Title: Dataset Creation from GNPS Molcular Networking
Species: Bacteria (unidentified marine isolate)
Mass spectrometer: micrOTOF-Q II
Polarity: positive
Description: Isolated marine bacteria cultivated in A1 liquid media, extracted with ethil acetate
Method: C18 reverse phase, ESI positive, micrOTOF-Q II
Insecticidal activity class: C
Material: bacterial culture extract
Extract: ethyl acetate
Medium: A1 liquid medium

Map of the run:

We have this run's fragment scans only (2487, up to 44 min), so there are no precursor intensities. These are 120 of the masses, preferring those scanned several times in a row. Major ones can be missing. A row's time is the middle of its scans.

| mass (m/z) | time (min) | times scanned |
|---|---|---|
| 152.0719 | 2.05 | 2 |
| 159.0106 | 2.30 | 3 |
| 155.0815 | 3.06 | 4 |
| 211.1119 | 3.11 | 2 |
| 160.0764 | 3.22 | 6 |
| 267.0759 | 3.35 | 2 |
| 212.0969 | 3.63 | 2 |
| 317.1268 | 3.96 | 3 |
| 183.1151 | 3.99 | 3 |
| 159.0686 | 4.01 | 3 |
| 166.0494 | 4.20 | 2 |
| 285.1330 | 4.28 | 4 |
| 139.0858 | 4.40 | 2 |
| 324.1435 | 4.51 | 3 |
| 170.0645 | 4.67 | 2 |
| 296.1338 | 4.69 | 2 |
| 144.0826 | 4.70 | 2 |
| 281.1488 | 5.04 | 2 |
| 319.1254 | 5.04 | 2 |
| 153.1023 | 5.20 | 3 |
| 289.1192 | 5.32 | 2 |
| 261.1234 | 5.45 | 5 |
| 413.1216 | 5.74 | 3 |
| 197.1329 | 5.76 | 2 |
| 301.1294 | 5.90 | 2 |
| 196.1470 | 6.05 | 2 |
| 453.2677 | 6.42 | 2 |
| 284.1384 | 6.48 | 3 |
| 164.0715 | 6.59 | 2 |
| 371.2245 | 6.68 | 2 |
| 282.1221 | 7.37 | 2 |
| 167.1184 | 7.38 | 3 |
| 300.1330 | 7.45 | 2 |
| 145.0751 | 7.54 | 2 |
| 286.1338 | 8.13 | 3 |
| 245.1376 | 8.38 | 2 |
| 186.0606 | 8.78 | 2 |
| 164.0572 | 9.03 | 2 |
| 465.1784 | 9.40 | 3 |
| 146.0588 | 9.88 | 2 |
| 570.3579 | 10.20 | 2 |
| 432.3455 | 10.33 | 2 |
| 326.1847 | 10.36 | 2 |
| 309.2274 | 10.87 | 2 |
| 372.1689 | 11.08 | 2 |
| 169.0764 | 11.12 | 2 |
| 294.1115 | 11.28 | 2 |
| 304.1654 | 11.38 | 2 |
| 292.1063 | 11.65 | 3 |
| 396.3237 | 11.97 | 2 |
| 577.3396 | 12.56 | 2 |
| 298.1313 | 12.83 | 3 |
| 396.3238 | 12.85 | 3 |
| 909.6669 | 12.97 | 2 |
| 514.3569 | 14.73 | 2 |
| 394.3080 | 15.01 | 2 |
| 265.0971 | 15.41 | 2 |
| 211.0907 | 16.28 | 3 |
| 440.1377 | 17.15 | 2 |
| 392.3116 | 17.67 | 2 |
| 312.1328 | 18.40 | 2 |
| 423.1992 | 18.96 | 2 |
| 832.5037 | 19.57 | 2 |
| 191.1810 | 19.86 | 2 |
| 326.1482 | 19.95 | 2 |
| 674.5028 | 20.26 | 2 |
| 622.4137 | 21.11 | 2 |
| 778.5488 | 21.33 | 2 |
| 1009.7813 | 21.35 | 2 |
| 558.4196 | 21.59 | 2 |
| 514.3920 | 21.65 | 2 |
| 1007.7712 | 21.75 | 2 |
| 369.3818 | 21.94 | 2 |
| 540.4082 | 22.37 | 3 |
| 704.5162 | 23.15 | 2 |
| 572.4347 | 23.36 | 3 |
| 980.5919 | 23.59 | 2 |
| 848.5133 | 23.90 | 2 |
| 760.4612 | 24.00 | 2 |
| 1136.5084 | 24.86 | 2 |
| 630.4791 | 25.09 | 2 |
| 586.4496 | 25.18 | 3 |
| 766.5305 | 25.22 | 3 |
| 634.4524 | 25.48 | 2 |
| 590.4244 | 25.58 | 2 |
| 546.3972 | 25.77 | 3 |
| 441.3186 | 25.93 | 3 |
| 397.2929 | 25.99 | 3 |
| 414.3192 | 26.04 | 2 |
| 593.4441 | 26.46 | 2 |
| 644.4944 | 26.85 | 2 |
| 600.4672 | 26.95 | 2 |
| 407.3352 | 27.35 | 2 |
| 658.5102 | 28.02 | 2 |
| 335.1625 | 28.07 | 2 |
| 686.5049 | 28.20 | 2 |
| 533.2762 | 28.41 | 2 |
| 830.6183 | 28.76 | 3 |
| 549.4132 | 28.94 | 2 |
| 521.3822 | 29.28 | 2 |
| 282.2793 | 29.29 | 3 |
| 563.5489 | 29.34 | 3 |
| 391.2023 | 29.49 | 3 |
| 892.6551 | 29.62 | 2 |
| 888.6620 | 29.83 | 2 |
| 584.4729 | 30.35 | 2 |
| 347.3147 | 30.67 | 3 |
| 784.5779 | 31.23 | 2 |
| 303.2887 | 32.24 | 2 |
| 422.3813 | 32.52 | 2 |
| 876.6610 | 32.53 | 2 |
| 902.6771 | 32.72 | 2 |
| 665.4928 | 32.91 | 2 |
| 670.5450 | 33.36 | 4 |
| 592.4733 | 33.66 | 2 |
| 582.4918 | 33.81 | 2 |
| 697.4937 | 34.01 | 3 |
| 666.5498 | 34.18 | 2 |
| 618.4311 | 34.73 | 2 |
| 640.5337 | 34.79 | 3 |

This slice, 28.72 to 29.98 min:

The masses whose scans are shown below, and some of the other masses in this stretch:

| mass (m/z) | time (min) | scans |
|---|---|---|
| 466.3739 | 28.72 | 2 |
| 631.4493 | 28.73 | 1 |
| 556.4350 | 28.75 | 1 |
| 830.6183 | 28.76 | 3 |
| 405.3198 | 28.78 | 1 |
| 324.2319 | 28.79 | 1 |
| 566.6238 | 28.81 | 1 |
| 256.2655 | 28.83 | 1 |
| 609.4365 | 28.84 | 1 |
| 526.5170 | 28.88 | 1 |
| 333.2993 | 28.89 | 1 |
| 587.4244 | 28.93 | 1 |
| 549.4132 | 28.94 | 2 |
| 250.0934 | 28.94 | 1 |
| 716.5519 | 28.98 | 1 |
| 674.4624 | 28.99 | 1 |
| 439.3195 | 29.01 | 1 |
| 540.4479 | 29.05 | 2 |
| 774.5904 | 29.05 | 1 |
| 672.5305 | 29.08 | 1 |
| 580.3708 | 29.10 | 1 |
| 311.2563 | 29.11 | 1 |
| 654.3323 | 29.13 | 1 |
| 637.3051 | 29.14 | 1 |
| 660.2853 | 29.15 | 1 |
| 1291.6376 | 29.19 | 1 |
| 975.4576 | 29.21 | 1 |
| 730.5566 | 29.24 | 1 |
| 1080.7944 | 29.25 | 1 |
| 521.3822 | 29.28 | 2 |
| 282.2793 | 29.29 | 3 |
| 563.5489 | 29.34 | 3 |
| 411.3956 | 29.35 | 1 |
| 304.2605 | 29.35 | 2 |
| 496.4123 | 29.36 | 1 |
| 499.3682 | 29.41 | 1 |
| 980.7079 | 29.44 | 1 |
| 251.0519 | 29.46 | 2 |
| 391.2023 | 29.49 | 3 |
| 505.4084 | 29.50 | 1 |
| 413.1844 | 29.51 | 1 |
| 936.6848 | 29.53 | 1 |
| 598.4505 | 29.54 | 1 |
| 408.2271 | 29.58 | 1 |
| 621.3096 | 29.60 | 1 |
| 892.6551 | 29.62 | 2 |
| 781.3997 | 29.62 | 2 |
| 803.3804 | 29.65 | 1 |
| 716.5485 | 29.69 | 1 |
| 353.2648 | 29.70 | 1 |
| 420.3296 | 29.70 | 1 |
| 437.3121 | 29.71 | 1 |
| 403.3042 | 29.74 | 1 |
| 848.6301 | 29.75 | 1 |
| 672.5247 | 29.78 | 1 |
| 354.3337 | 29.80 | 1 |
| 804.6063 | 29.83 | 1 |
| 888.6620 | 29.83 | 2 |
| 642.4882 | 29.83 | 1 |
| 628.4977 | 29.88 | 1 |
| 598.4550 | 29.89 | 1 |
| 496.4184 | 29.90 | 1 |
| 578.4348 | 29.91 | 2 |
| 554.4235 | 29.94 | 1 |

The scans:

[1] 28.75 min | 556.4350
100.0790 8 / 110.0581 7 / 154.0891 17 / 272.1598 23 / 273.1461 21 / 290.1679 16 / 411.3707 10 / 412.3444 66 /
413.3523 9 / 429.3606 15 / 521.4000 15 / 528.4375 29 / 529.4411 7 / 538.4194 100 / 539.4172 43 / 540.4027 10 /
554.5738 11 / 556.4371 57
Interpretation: Precursor loses H2O to 538.4194, CO to 528.4375.

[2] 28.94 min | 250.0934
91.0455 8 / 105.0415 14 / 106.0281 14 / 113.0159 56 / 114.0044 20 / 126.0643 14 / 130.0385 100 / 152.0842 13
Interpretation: Tentatively 4-nitro-7-piperazin-1-yl-2,1,3-benzoxadiazole, O=[N+]([O-])c1ccc(N2CCNCC2)c2nonc12 (C10H11N5O3, [M+H]+).
Candidates for C10H11N5O3 [M+H]+, with the chance of each: 4-nitro-7-piperazin-1-yl-2,1,3-benzoxadiazole, O=[N+]([O-])c1ccc(N2CCNCC2)c2nonc12: 0.66 | none of these: 0.34
Annotated peaks: 106.0281 C6H4NO+ | 126.0643 C5H8N3O+ | 130.0385 C7H4N3+

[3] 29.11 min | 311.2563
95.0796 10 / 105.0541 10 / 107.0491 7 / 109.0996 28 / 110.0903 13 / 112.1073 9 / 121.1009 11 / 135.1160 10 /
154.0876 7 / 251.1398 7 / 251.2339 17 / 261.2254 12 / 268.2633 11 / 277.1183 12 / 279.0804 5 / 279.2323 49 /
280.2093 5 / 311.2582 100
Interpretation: Tentative formulas, best first: C19H35O3+, score 0.36. Precursor loses C2H4O2 to 251.2339.

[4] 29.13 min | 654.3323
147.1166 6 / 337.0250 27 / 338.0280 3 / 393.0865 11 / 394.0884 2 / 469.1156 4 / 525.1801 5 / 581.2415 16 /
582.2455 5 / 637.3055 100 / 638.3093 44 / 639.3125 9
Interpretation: Tentative formulas, best first: C29H52NO15+, score 0.38; C42H44N3O4+, score 0.12. Precursor loses NH3 to 637.3055.

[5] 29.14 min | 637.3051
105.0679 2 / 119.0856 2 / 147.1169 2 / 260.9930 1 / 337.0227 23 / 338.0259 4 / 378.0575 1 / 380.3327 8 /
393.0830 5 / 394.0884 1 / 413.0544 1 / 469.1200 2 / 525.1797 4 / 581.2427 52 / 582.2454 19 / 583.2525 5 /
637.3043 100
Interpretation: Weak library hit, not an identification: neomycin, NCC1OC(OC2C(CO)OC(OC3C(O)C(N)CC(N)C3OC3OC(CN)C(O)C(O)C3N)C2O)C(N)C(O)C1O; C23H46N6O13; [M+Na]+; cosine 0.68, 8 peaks. Precursor loses C4H8 to 581.2427.

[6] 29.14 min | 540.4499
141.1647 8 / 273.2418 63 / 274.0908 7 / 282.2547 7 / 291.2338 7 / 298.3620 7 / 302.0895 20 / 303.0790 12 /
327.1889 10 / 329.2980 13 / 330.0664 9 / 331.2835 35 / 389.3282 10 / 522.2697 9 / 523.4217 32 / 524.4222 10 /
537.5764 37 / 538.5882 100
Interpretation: Precursor loses NH3 to 523.4217. Low-mass fragments fit 141.1647 C10H21+.

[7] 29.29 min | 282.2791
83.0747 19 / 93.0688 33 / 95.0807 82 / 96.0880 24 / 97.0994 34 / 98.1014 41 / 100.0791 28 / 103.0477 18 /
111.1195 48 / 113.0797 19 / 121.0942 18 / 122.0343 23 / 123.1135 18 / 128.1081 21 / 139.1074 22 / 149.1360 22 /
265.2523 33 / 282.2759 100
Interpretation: Best ion formula, uncertain: C18H36NO+. May be an in-source fragment. Much of the strong signal is not assigned to this ion.

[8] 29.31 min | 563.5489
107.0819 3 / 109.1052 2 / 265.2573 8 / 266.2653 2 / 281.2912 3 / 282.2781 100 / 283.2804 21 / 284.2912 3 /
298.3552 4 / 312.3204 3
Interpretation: Composition C36H71N2O2+; not identified further. This scan alone may not settle the call.
Annotated peaks: 282.2781 C18H36NO+

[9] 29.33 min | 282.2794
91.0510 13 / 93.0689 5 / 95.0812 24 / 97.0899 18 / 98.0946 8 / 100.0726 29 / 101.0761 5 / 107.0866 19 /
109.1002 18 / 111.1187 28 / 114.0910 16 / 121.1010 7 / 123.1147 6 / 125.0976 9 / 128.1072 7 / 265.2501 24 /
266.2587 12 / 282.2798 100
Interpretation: Best ion formula, uncertain: C18H36NO+. May be an in-source fragment.
Annotated peaks: 93.0689 C7H9+ | 107.0866 C8H11+ | 109.1002 C8H13+ | 114.0910 C6H12NO+ | 121.1010 C9H13+ | 123.1147 C9H15+ | 128.1072 C7H14NO+ | 265.2501 C18H33O+ | 282.2798 C18H36NO+ (precursor)

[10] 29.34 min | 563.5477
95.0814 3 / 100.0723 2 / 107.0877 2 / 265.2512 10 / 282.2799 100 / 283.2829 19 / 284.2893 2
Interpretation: Composition C36H71N2O2+; not identified further.
Annotated peaks: 265.2512 C18H33O+ | 282.2799 C18H36NO+

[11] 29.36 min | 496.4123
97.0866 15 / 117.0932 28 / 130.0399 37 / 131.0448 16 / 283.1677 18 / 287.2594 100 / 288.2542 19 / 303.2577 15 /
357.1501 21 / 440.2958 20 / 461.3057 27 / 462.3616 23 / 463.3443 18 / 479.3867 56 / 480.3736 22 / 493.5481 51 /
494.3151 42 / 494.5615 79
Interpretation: Precursor loses NH3 to 479.3867.

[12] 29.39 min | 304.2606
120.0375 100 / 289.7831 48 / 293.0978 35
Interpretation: Best ion formula, uncertain: C18H35NNaO+. This ion alone may not settle the call.

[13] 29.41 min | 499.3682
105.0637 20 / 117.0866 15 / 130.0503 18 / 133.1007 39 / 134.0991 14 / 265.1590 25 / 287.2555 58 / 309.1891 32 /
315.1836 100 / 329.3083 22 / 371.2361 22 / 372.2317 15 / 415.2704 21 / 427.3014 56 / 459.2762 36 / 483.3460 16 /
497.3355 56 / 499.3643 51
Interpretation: Low-mass fragments fit 105.0637 C3H9N2O2+.

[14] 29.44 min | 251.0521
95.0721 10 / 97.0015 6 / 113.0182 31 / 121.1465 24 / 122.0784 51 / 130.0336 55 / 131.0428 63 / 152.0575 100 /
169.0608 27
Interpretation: Best ion formula, uncertain: C19H7O+. May be an in-source fragment. Much of the strong signal is not assigned to this ion.

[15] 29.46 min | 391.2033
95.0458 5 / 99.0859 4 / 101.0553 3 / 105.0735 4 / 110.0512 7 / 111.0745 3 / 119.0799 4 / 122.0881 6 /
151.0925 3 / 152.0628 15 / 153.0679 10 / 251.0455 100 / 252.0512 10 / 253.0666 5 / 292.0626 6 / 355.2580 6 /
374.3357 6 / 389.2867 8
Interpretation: [M+H]+ of C22H31O4P; probably Isodecyl diphenyl phosphate, CC(C)CCCCCCCOP(=O)(Oc1ccccc1)Oc1ccccc1 or a near isomer. Likely class: Organic phosphoric acids and derivatives.
Candidates for C22H31O4P [M+H]+, with the chance of each: Isodecyl diphenyl phosphate, CC(C)CCCCCCCOP(=O)(Oc1ccccc1)Oc1ccccc1: 0.43 | decyl diphenyl phosphate, CCCCCCCCCCOP(=O)(Oc1ccccc1)Oc1ccccc1: 0.06 | 3,7-dimethyloctyl diphenyl phosphate, CC(C)CCCC(C)CCOP(=O)(Oc1ccccc1)Oc1ccccc1: 0.05 | none of these: 0.46
Annotated peaks: 251.0455 C12H12O4P+

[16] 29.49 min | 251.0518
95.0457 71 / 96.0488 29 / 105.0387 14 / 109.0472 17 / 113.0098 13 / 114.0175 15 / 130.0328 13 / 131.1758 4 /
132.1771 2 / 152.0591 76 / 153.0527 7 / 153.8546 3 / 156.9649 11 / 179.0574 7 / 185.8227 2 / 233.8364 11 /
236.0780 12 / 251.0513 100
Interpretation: Low-mass fragments fit 114.0175 C4H4NO3+, 109.0472 C3H9O4+.

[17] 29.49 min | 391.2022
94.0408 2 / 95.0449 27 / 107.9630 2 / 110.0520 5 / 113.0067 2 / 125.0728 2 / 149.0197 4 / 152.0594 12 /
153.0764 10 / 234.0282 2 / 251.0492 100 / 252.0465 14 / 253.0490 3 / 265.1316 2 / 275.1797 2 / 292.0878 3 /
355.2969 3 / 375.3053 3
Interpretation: Best ion formula, uncertain: C22H32O4P+. This scan alone may not settle the call.

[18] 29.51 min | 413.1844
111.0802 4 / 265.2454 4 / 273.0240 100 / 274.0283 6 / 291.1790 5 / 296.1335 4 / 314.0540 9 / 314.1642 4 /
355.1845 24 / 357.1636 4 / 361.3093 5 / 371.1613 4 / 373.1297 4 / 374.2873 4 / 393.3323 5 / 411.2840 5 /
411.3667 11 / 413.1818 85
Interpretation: Elutes with scan 15, and the two masses fit one molecule, C22H31O4P, as [M+H]+ there and [M+Na]+ here. That would make the ion C22H31NaO4P+.

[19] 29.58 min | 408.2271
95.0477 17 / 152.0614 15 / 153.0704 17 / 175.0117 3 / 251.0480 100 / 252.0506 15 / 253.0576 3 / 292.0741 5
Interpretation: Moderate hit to Isodecyl diphenyl phosphate, CC(C)CCCCCCCOP(=O)(Oc1ccccc1)Oc1ccccc1; C22H31O4P as [M+NH4]+. The formula is firmer than the structure.
Annotated peaks: 95.0477 C6H7O+ | 153.0704 C12H9+ | 251.0480 C12H12O4P+

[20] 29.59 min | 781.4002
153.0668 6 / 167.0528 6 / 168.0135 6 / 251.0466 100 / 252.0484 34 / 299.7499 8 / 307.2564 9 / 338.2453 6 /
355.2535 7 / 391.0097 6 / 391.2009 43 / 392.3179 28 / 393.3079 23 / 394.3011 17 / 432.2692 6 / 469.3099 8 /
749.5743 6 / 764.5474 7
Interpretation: Elutes with scan 19, and together they fit one molecule, C22H31O4P, as [M+NH4]+ there and [2M+H]+ here. So this ion is probably C44H63O8P2+.
Annotated peaks: 153.0668 C5H14O3P+ | 393.3079 C21H46O4P+

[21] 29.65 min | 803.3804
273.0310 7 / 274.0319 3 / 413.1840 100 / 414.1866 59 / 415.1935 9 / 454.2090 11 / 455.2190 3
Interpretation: Comes out with scan 19, and the two masses fit one molecule, C22H31O4P, as [M+NH4]+ there and [2M+Na]+ here. That would make the ion C44H62NaO8P2+.

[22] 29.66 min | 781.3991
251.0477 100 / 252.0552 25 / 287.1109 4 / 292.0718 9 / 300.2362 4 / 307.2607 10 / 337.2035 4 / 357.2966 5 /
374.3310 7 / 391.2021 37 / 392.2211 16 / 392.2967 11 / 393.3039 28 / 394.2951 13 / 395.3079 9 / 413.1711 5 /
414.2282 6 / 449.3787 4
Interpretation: Comes out with scan 19, and together they fit one molecule, C22H31O4P, as [M+NH4]+ there and [2M+H]+ here. So this ion is probably C44H63O8P2+.
Annotated peaks: 307.2607 C20H35O2+ | 357.2966 C21H41O4+

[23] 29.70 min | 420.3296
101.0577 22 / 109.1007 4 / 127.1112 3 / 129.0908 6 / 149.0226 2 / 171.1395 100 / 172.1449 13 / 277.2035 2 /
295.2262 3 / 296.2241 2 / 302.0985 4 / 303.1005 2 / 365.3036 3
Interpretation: Best ion formula, uncertain: C22H46NO6+.

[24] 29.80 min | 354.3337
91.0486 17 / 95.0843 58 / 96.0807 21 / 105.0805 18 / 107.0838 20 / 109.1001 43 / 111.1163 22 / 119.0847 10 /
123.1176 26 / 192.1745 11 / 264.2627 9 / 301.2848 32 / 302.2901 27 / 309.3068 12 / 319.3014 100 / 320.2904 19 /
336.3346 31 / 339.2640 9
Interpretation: Tentative formulas, best first: C22H44NO2+, score 0.28. Low-mass fragments fit 123.1176 C9H15+, 111.1163 C8H15+.

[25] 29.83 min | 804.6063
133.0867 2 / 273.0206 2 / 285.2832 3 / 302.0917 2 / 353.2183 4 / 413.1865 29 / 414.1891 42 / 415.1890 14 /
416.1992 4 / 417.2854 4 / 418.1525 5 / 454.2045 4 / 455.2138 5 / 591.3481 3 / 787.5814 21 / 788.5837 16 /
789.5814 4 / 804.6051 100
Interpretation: C40H86NO14+; most likely C40H82O14 as [M+NH4]+. No structure assigned.

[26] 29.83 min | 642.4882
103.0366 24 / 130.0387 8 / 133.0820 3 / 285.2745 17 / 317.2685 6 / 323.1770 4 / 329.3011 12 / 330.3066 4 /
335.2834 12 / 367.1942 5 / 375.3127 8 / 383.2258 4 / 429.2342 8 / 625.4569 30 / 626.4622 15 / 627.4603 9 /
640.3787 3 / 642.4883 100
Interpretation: Precursor loses NH3 to 625.4569. Low-mass fragments fit 103.0366 C4H7O3+.

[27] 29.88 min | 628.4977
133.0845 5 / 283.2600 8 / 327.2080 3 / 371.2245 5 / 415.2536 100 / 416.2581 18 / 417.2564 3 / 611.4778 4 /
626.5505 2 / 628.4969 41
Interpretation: C32H70NO10+; most likely C32H66O10 as [M+NH4]+. No structure assigned.
Candidates for C32H66O10 [M+NH4]+, with the chance of each: CCCCCCCCCCCCCCOCCOCCOCCOCCOCCOCCOCCOCCOCCO: 0.39 | CCCCCCCCCCCCC(C)OCCOCCOCCOCCOCCOCCOCCOCCOCCO (in silico): 0.04 | none of these: 0.57
Annotated peaks: 133.0845 C6H13O3+ | 283.2600 C18H35O2+ | 371.2245 C16H35O9+ | 415.2536 C18H39O10+ | 628.4969 C32H70NO10+ (precursor)

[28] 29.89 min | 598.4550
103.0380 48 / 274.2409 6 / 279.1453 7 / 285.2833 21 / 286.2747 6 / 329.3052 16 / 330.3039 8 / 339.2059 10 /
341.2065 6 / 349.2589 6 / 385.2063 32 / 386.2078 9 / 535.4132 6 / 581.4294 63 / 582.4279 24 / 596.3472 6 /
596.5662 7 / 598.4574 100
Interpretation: Tentative formulas, best first: C36H60N3O4+, score 0.45. Precursor loses NH3 to 581.4294. Low-mass fragments fit 103.0380 C4H7O3+.

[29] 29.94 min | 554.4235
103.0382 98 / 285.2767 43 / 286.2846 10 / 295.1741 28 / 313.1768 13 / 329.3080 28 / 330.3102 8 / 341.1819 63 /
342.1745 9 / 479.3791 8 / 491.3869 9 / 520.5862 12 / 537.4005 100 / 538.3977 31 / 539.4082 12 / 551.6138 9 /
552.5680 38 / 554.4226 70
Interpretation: Tentative formulas, best first: C28H60NO9+, score 0.33. Low-mass fragments fit 103.0382 C4H7O3+.

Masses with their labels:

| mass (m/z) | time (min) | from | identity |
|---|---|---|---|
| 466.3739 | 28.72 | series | probably an ethoxylated polymer, in a series 44.026 Da apart in neutral mass |
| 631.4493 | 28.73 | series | probably an ethoxylated polymer, in a series 44.026 Da apart in neutral mass |
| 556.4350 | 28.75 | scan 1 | unknown |
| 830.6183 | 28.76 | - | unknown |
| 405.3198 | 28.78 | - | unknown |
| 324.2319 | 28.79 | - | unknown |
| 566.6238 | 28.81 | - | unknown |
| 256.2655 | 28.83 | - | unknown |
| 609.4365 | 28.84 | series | probably an ethoxylated polymer, in a series 44.026 Da apart in neutral mass |
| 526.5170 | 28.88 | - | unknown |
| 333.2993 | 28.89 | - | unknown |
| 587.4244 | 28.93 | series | probably an ethoxylated polymer, in a series 44.026 Da apart in neutral mass |
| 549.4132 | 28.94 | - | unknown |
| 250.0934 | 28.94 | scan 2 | tentatively 4-nitro-7-piperazin-1-yl-2,1,3-benzoxadiazole, C10H11N5O3 [M+H]+ |
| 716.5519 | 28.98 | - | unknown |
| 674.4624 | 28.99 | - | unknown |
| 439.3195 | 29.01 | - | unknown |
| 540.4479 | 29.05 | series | probably an ethoxylated polymer, in a series 44.026 Da apart in neutral mass |
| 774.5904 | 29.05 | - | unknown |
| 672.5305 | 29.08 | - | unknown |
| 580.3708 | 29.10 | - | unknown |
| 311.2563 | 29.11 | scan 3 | unknown |
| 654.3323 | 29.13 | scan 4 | unknown |
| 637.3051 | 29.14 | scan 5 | unknown |
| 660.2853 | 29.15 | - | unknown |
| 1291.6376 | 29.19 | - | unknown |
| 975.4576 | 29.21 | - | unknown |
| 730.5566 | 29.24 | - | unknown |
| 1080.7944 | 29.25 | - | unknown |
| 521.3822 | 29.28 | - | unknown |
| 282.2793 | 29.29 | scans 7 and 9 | tentatively C18H36NO+ (the spectrum may be mixed) |
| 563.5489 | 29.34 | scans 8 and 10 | probably C36H71N2O2+ |
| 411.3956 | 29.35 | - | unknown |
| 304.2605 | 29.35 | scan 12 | tentatively C18H35NNaO+ |
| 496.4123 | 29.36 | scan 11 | unknown |
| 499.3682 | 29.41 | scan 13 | unknown |
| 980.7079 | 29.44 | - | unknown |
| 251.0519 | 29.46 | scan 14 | tentatively C19H7O+ (the spectrum may be mixed) |
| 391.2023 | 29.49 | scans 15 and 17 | likely Isodecyl diphenyl phosphate or an isomer, C22H31O4P [M+H]+, usually a lab contaminant |
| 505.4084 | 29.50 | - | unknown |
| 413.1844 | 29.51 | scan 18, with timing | probably [M+Na]+ of the molecule that gives 391.2023 (likely Isodecyl diphenyl phosphate or an isomer), usually a lab contaminant |
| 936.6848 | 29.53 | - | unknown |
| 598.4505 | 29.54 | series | probably an ethoxylated polymer, in a series 44.026 Da apart in neutral mass |
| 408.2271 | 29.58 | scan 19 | tentatively Isodecyl diphenyl phosphate or an isomer, C22H31O4P [M+NH4]+, usually a lab contaminant |
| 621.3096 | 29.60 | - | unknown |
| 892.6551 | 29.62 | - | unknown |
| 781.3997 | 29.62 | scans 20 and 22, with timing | probably [2M+H]+ of the molecule that gives 408.2271 (tentatively Isodecyl diphenyl phosphate or an isomer), usually a lab contaminant |
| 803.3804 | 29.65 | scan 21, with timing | probably [2M+Na]+ of the molecule that gives 408.2271 (tentatively Isodecyl diphenyl phosphate or an isomer), usually a lab contaminant |
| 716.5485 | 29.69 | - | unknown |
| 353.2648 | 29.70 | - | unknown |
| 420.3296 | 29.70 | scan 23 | tentatively C22H46NO6+ |
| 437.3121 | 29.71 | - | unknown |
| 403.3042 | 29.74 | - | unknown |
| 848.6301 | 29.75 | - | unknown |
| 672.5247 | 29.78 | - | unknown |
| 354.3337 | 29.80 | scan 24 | unknown |
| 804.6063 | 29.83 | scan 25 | probably C40H82O14 [M+NH4]+ |
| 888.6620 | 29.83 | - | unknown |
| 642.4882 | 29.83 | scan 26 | unknown |
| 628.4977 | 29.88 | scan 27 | probably C32H66O10 [M+NH4]+ |
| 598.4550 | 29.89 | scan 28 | unknown |
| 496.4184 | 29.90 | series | probably an ethoxylated polymer, in a series 44.026 Da apart in neutral mass |
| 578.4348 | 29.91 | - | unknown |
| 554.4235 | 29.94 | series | probably an ethoxylated polymer, in a series 44.026 Da apart in neutral mass |

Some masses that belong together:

- At 29.49 min, 2 masses probably come from one molecule, likely Isodecyl diphenyl phosphate or an isomer (C22H31O4P), usually a lab contaminant: 391.2023 [M+H]+ and 413.1844 [M+Na]+.
- At 29.58 min, 3 masses probably come from one molecule, tentatively Isodecyl diphenyl phosphate or an isomer (C22H31O4P), usually a lab contaminant: 408.2271 [M+NH4]+, 781.3997 [2M+H]+ and 803.3804 [2M+Na]+.